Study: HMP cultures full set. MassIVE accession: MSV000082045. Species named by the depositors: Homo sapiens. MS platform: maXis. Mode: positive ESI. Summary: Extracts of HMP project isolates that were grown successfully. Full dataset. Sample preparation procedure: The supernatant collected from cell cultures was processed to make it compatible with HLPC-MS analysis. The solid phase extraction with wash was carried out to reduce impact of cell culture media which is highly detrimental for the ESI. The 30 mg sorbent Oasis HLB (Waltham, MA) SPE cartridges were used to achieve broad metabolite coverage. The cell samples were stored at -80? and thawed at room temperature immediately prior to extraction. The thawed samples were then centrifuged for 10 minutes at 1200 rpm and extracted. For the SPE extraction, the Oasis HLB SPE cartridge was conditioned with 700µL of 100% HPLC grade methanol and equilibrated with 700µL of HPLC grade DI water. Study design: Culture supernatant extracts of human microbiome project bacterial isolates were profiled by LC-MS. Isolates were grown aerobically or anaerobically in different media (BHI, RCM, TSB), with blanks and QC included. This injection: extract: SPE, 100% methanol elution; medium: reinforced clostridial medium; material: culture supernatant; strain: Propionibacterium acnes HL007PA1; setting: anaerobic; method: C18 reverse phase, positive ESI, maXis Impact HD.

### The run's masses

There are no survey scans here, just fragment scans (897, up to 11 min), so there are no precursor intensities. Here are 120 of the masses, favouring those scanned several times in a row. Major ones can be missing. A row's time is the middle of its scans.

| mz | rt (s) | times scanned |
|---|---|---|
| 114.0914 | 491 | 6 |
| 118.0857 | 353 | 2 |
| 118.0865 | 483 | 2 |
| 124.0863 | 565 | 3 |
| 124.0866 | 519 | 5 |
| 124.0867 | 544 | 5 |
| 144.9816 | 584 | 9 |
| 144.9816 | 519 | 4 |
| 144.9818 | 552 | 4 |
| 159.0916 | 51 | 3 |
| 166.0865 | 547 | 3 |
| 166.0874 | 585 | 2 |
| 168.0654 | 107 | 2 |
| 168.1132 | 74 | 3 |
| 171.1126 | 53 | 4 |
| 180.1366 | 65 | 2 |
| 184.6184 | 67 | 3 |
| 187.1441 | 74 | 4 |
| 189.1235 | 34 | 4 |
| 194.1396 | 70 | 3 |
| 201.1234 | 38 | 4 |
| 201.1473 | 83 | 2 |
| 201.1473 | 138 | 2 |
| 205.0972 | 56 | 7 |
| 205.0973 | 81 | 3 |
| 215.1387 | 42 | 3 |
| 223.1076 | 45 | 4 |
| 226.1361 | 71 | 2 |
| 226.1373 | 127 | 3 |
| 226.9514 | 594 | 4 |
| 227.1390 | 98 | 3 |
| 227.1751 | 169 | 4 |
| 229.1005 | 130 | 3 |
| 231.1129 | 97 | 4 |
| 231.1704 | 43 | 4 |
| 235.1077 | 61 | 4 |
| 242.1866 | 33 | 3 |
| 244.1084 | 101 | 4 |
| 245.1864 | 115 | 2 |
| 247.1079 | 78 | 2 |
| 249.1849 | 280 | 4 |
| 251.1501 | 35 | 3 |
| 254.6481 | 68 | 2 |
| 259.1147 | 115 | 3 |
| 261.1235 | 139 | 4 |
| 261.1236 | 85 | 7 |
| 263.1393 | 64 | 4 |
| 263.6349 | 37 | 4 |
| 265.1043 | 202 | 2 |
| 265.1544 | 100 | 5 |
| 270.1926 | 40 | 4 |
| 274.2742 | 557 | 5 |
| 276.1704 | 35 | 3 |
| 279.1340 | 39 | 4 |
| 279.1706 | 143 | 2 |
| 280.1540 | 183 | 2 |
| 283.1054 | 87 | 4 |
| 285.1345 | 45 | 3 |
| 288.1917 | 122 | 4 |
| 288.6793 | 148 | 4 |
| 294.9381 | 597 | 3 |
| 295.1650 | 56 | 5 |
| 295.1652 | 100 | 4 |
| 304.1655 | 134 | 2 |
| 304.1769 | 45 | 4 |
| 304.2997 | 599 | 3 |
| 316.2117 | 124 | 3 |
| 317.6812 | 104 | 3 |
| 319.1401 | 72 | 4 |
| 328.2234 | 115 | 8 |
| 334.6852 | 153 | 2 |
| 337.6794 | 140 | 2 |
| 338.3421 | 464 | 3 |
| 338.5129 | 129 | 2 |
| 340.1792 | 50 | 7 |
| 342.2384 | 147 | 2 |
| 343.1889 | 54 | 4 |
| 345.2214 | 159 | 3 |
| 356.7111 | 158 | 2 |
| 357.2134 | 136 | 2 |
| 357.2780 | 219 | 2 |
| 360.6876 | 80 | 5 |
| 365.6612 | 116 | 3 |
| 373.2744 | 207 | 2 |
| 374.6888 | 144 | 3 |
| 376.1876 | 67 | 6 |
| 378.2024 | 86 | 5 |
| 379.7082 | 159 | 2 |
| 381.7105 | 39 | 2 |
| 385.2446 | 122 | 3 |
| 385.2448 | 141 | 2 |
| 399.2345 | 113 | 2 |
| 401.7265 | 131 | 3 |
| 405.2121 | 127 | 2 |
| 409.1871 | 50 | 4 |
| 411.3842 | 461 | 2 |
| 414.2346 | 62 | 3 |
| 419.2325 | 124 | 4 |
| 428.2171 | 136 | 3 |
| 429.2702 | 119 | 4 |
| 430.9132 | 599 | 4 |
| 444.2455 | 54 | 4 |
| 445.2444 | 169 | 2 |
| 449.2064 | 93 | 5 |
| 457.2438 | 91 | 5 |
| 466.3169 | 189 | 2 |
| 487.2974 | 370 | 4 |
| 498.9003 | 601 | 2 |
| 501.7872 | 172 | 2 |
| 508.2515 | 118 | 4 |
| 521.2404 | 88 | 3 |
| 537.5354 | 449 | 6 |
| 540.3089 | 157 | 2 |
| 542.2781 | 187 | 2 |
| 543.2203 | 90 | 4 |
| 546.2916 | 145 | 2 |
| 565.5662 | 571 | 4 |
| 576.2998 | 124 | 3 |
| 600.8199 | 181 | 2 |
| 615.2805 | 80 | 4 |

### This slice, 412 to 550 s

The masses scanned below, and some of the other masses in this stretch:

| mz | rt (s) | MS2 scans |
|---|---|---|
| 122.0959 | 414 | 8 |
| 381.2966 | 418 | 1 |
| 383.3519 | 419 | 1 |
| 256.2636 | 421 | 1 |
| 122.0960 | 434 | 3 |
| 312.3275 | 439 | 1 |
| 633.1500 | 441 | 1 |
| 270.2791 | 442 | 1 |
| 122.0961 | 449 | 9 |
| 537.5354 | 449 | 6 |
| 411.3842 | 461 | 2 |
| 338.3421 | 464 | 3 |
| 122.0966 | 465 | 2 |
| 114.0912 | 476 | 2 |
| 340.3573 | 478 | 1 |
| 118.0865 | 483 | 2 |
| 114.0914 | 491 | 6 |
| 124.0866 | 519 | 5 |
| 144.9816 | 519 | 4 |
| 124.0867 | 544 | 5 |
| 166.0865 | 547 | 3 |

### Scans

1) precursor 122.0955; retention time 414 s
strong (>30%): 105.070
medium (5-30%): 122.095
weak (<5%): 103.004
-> Composition C8H12N+; not identified further. Confidence 0.92.
Peaks:
  105.070: C8H9+ (loss of NH3)
  122.095: C8H12N+ precursor

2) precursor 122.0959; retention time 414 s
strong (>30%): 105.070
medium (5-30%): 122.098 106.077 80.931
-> Composition C8H12N+; not identified further. Confidence 1.00.
Peaks:
  105.070: C8H9+ (loss of NH3)
  106.077: C8H10+•

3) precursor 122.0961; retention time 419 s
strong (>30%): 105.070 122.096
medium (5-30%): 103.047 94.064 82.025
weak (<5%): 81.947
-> Composition C8H12N+; not identified further. Confidence 1.00.
Peaks:
  94.064: C6H8N+ (loss of C2H4)
  105.070: C8H9+ (loss of NH3)
  122.096: C8H12N+ precursor

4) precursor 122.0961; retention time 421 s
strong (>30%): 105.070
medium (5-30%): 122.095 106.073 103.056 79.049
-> Composition C8H12N+; not identified further. Confidence 1.00. Class: Benzene and substituted derivatives.
Peaks:
  105.070: C8H9+ (loss of NH3)
  122.095: C8H12N+ precursor

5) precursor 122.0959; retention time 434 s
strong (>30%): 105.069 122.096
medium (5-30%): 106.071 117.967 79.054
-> Composition C8H12N+; not identified further. Confidence 1.00. Class: Benzene and substituted derivatives.
Peaks:
  79.054: C6H7+ (loss of C2H5N)
  105.069: C8H9+ (loss of NH3)
  122.096: C8H12N+ precursor

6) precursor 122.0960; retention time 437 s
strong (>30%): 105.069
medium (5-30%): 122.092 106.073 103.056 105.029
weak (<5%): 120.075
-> Composition C8H12N+; not identified further. Confidence 1.00. Class: Benzene and substituted derivatives.
Peaks:
  105.069: C8H9+ (loss of NH3)

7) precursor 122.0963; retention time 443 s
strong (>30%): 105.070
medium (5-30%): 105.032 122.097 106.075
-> Composition C8H12N+; not identified further. Confidence 1.00. Class: Benzene and substituted derivatives.
Peaks:
  105.070: C8H9+ (loss of NH3)
  122.097: C8H12N+ precursor

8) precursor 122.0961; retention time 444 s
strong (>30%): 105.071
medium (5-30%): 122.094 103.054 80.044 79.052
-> Composition C8H12N+; not identified further. Confidence 1.00. Class: Benzene and substituted derivatives.
Peaks:
  105.071: C8H9+ (loss of NH3)

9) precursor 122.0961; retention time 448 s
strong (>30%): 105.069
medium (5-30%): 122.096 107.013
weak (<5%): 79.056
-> Composition C8H12N+; not identified further. Confidence 1.00.
Peaks:
  105.069: C8H9+ (loss of NH3)
  122.096: C8H12N+ precursor

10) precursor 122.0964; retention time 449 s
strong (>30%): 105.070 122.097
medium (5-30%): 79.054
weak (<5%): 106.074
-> Composition C8H12N+; not identified further. Confidence 1.00. Class: Benzene and substituted derivatives.
Peaks:
  79.054: C6H7+ (loss of C2H5N)
  105.070: C8H9+ (loss of NH3)
  122.097: C8H12N+ precursor

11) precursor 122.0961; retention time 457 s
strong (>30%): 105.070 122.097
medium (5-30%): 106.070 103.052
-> Composition C8H12N+; not identified further. Confidence 1.00. Class: Benzene and substituted derivatives.
Peaks:
  105.070: C8H9+ (loss of NH3)
  122.097: C8H12N+ precursor

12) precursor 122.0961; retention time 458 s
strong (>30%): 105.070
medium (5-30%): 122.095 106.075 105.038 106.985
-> Composition C8H12N+; not identified further. Confidence 1.00. Class: Benzene and substituted derivatives.
Peaks:
  105.070: C8H9+ (loss of NH3)
  122.095: C8H12N+ precursor

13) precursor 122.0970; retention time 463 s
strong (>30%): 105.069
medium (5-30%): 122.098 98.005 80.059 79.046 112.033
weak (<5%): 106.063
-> Composition C8H12N+; not identified further. Confidence 0.97.
Peaks:
  105.069: C8H9+ (loss of NH3)

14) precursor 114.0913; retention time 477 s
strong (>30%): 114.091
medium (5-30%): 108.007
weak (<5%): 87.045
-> Best ion formula, uncertain: C6H12NO+.

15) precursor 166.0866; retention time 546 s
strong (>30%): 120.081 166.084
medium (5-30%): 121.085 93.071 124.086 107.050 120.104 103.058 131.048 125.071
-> [M+H]+ of C9H11NO2. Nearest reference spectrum Phenylalanine, NC(Cc1ccccc1)C(=O)O; the fit is partial, so an isomer is as likely. (Carboxylic acids and derivatives).
Peaks:
  93.071: C7H9+ (loss of C2H3NO2)
  107.050: C7H7O+ (loss of C2H5NO)
  131.048: C9H7O+ (loss of H2O + NH3)
  166.084: C9H12NO2+ precursor

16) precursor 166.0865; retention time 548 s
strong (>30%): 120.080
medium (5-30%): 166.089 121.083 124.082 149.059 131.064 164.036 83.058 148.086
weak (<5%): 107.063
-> Likely formula C9H11NO2 ([M+H]+, ion C9H12NO2+). Confidence 0.99.
Candidates for C9H11NO2 [M+H]+, with the chance of each:
  Phenylalanine, NC(Cc1ccccc1)C(=O)O (34%)
  not listed (66%)
Peaks:
  149.059: C9H9O2+ (loss of NH3)

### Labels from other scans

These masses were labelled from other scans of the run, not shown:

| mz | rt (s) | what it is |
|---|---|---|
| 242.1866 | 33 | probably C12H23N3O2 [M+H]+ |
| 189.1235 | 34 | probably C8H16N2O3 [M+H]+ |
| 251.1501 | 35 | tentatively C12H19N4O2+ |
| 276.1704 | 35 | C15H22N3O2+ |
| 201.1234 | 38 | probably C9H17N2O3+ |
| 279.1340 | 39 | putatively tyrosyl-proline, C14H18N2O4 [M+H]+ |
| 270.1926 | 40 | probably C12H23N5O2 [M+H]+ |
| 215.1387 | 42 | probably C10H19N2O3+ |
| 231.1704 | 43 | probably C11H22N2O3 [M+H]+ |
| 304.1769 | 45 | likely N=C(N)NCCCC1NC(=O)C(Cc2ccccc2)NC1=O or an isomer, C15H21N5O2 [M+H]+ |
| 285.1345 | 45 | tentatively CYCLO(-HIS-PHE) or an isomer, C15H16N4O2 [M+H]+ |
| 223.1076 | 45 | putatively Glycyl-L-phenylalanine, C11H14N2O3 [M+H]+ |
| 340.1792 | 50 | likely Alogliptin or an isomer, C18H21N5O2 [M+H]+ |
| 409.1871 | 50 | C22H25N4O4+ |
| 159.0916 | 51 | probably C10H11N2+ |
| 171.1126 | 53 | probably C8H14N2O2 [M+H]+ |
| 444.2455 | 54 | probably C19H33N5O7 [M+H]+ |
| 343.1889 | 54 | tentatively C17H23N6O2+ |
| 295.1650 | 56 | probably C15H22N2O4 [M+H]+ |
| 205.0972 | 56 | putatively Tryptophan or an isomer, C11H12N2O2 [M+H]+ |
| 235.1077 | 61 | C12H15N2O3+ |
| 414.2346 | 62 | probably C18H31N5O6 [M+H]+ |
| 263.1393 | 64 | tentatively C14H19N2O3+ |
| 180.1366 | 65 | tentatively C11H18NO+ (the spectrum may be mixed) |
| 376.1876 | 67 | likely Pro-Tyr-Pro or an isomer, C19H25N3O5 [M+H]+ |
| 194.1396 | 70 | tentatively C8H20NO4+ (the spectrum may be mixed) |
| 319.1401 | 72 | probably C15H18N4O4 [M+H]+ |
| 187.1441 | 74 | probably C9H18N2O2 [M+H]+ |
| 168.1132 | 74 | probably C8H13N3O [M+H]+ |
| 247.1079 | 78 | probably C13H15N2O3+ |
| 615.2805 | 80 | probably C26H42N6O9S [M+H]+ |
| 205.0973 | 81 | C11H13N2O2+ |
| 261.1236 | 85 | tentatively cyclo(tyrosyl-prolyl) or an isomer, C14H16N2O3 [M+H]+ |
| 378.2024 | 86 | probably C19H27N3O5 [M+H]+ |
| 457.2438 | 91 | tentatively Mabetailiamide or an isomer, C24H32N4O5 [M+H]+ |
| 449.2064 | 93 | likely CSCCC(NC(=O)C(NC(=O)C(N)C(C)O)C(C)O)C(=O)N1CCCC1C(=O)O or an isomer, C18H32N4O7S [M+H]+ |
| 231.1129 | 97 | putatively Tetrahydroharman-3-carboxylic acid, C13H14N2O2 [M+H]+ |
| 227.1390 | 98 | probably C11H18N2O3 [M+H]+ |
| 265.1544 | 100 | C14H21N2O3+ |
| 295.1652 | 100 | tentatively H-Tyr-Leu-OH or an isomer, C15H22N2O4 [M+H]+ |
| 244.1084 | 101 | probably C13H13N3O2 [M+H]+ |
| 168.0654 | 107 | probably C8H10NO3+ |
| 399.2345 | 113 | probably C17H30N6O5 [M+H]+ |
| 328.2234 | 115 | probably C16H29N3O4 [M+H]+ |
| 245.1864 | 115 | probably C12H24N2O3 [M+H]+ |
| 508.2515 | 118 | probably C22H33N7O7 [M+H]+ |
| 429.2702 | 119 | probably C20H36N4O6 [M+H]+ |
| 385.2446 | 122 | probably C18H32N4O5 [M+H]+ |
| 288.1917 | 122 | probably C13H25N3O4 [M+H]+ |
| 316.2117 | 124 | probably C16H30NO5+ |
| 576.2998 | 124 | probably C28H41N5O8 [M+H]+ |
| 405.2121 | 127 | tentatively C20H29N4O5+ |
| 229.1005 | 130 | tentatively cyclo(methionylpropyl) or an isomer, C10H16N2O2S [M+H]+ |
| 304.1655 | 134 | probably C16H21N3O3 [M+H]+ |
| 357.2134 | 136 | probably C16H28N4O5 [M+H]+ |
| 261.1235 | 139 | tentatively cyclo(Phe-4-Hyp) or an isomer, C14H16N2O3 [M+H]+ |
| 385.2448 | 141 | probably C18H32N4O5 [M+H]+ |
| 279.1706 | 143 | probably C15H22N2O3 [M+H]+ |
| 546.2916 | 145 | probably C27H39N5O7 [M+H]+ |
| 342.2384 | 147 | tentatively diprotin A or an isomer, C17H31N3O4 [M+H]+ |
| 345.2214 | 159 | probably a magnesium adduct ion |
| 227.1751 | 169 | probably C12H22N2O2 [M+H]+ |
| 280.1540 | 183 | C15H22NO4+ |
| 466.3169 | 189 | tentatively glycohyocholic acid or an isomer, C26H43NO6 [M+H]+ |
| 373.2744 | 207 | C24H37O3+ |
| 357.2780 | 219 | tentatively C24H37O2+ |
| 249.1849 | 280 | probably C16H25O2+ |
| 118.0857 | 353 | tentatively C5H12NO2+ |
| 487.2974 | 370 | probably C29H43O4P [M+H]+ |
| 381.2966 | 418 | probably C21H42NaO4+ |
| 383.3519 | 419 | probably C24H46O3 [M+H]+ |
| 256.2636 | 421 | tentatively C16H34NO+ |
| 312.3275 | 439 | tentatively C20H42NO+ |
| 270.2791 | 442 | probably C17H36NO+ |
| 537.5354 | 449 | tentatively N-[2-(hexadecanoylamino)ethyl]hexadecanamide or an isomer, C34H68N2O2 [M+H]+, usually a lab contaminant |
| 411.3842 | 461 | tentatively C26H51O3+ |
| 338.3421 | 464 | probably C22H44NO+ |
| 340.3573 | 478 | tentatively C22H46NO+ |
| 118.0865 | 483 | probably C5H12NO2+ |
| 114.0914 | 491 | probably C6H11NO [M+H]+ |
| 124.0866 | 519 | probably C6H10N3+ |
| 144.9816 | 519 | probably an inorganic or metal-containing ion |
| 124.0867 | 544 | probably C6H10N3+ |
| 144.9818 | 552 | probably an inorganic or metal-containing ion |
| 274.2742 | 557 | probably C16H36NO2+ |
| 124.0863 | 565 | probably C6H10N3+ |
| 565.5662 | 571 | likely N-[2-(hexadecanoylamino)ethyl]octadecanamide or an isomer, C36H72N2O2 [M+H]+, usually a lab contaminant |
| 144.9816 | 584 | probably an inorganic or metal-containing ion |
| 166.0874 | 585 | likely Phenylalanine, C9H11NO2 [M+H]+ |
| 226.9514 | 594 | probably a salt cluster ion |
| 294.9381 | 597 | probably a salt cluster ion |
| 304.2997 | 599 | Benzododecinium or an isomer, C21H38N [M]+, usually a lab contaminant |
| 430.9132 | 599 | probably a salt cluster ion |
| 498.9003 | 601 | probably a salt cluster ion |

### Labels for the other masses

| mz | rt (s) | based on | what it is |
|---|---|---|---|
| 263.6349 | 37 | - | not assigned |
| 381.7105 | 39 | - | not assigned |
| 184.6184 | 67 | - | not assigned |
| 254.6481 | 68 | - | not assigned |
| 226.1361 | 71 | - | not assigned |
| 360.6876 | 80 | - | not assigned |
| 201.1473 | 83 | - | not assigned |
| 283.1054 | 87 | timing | probably [M+Na]+ of the molecule that gives 261.1236 (tentatively cyclo(tyrosyl-prolyl) or an isomer) |
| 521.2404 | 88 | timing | probably [2M+H]+ of the molecule that gives 261.1236 (tentatively cyclo(tyrosyl-prolyl) or an isomer) |
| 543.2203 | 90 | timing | probably [2M+Na]+ of the molecule that gives 261.1236 (tentatively cyclo(tyrosyl-prolyl) or an isomer) |
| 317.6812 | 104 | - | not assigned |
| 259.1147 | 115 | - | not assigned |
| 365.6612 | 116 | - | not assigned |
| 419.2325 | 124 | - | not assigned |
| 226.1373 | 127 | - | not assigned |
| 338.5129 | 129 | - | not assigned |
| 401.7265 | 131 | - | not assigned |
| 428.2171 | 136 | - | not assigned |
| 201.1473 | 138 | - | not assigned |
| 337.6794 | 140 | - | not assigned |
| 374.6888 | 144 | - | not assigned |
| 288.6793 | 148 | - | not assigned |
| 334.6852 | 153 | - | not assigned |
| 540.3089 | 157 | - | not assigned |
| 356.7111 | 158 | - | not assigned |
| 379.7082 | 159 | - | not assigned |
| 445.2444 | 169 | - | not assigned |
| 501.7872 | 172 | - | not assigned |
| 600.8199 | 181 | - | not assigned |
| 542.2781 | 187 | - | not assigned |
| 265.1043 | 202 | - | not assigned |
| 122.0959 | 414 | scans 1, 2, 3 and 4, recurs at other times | C8H12N+ (perhaps background, or a peak's tail) |
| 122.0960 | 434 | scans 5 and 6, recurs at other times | C8H12N+ (perhaps background, or a peak's tail) |
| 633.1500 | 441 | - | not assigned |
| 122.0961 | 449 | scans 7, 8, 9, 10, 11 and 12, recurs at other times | C8H12N+ (perhaps background, or a peak's tail) |
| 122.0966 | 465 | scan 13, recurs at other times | C8H12N+ (perhaps background, or a peak's tail) |
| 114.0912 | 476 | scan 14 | tentatively C6H12NO+ |
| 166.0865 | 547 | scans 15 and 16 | tentatively Phenylalanine or an isomer, C9H11NO2 [M+H]+ |

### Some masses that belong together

- At 85 s, 4 masses probably come from one molecule, tentatively cyclo(tyrosyl-prolyl) or an isomer (C14H16N2O3): 261.1236 [M+H]+, 283.1054 [M+Na]+, 521.2404 [2M+H]+ and 543.2203 [2M+Na]+.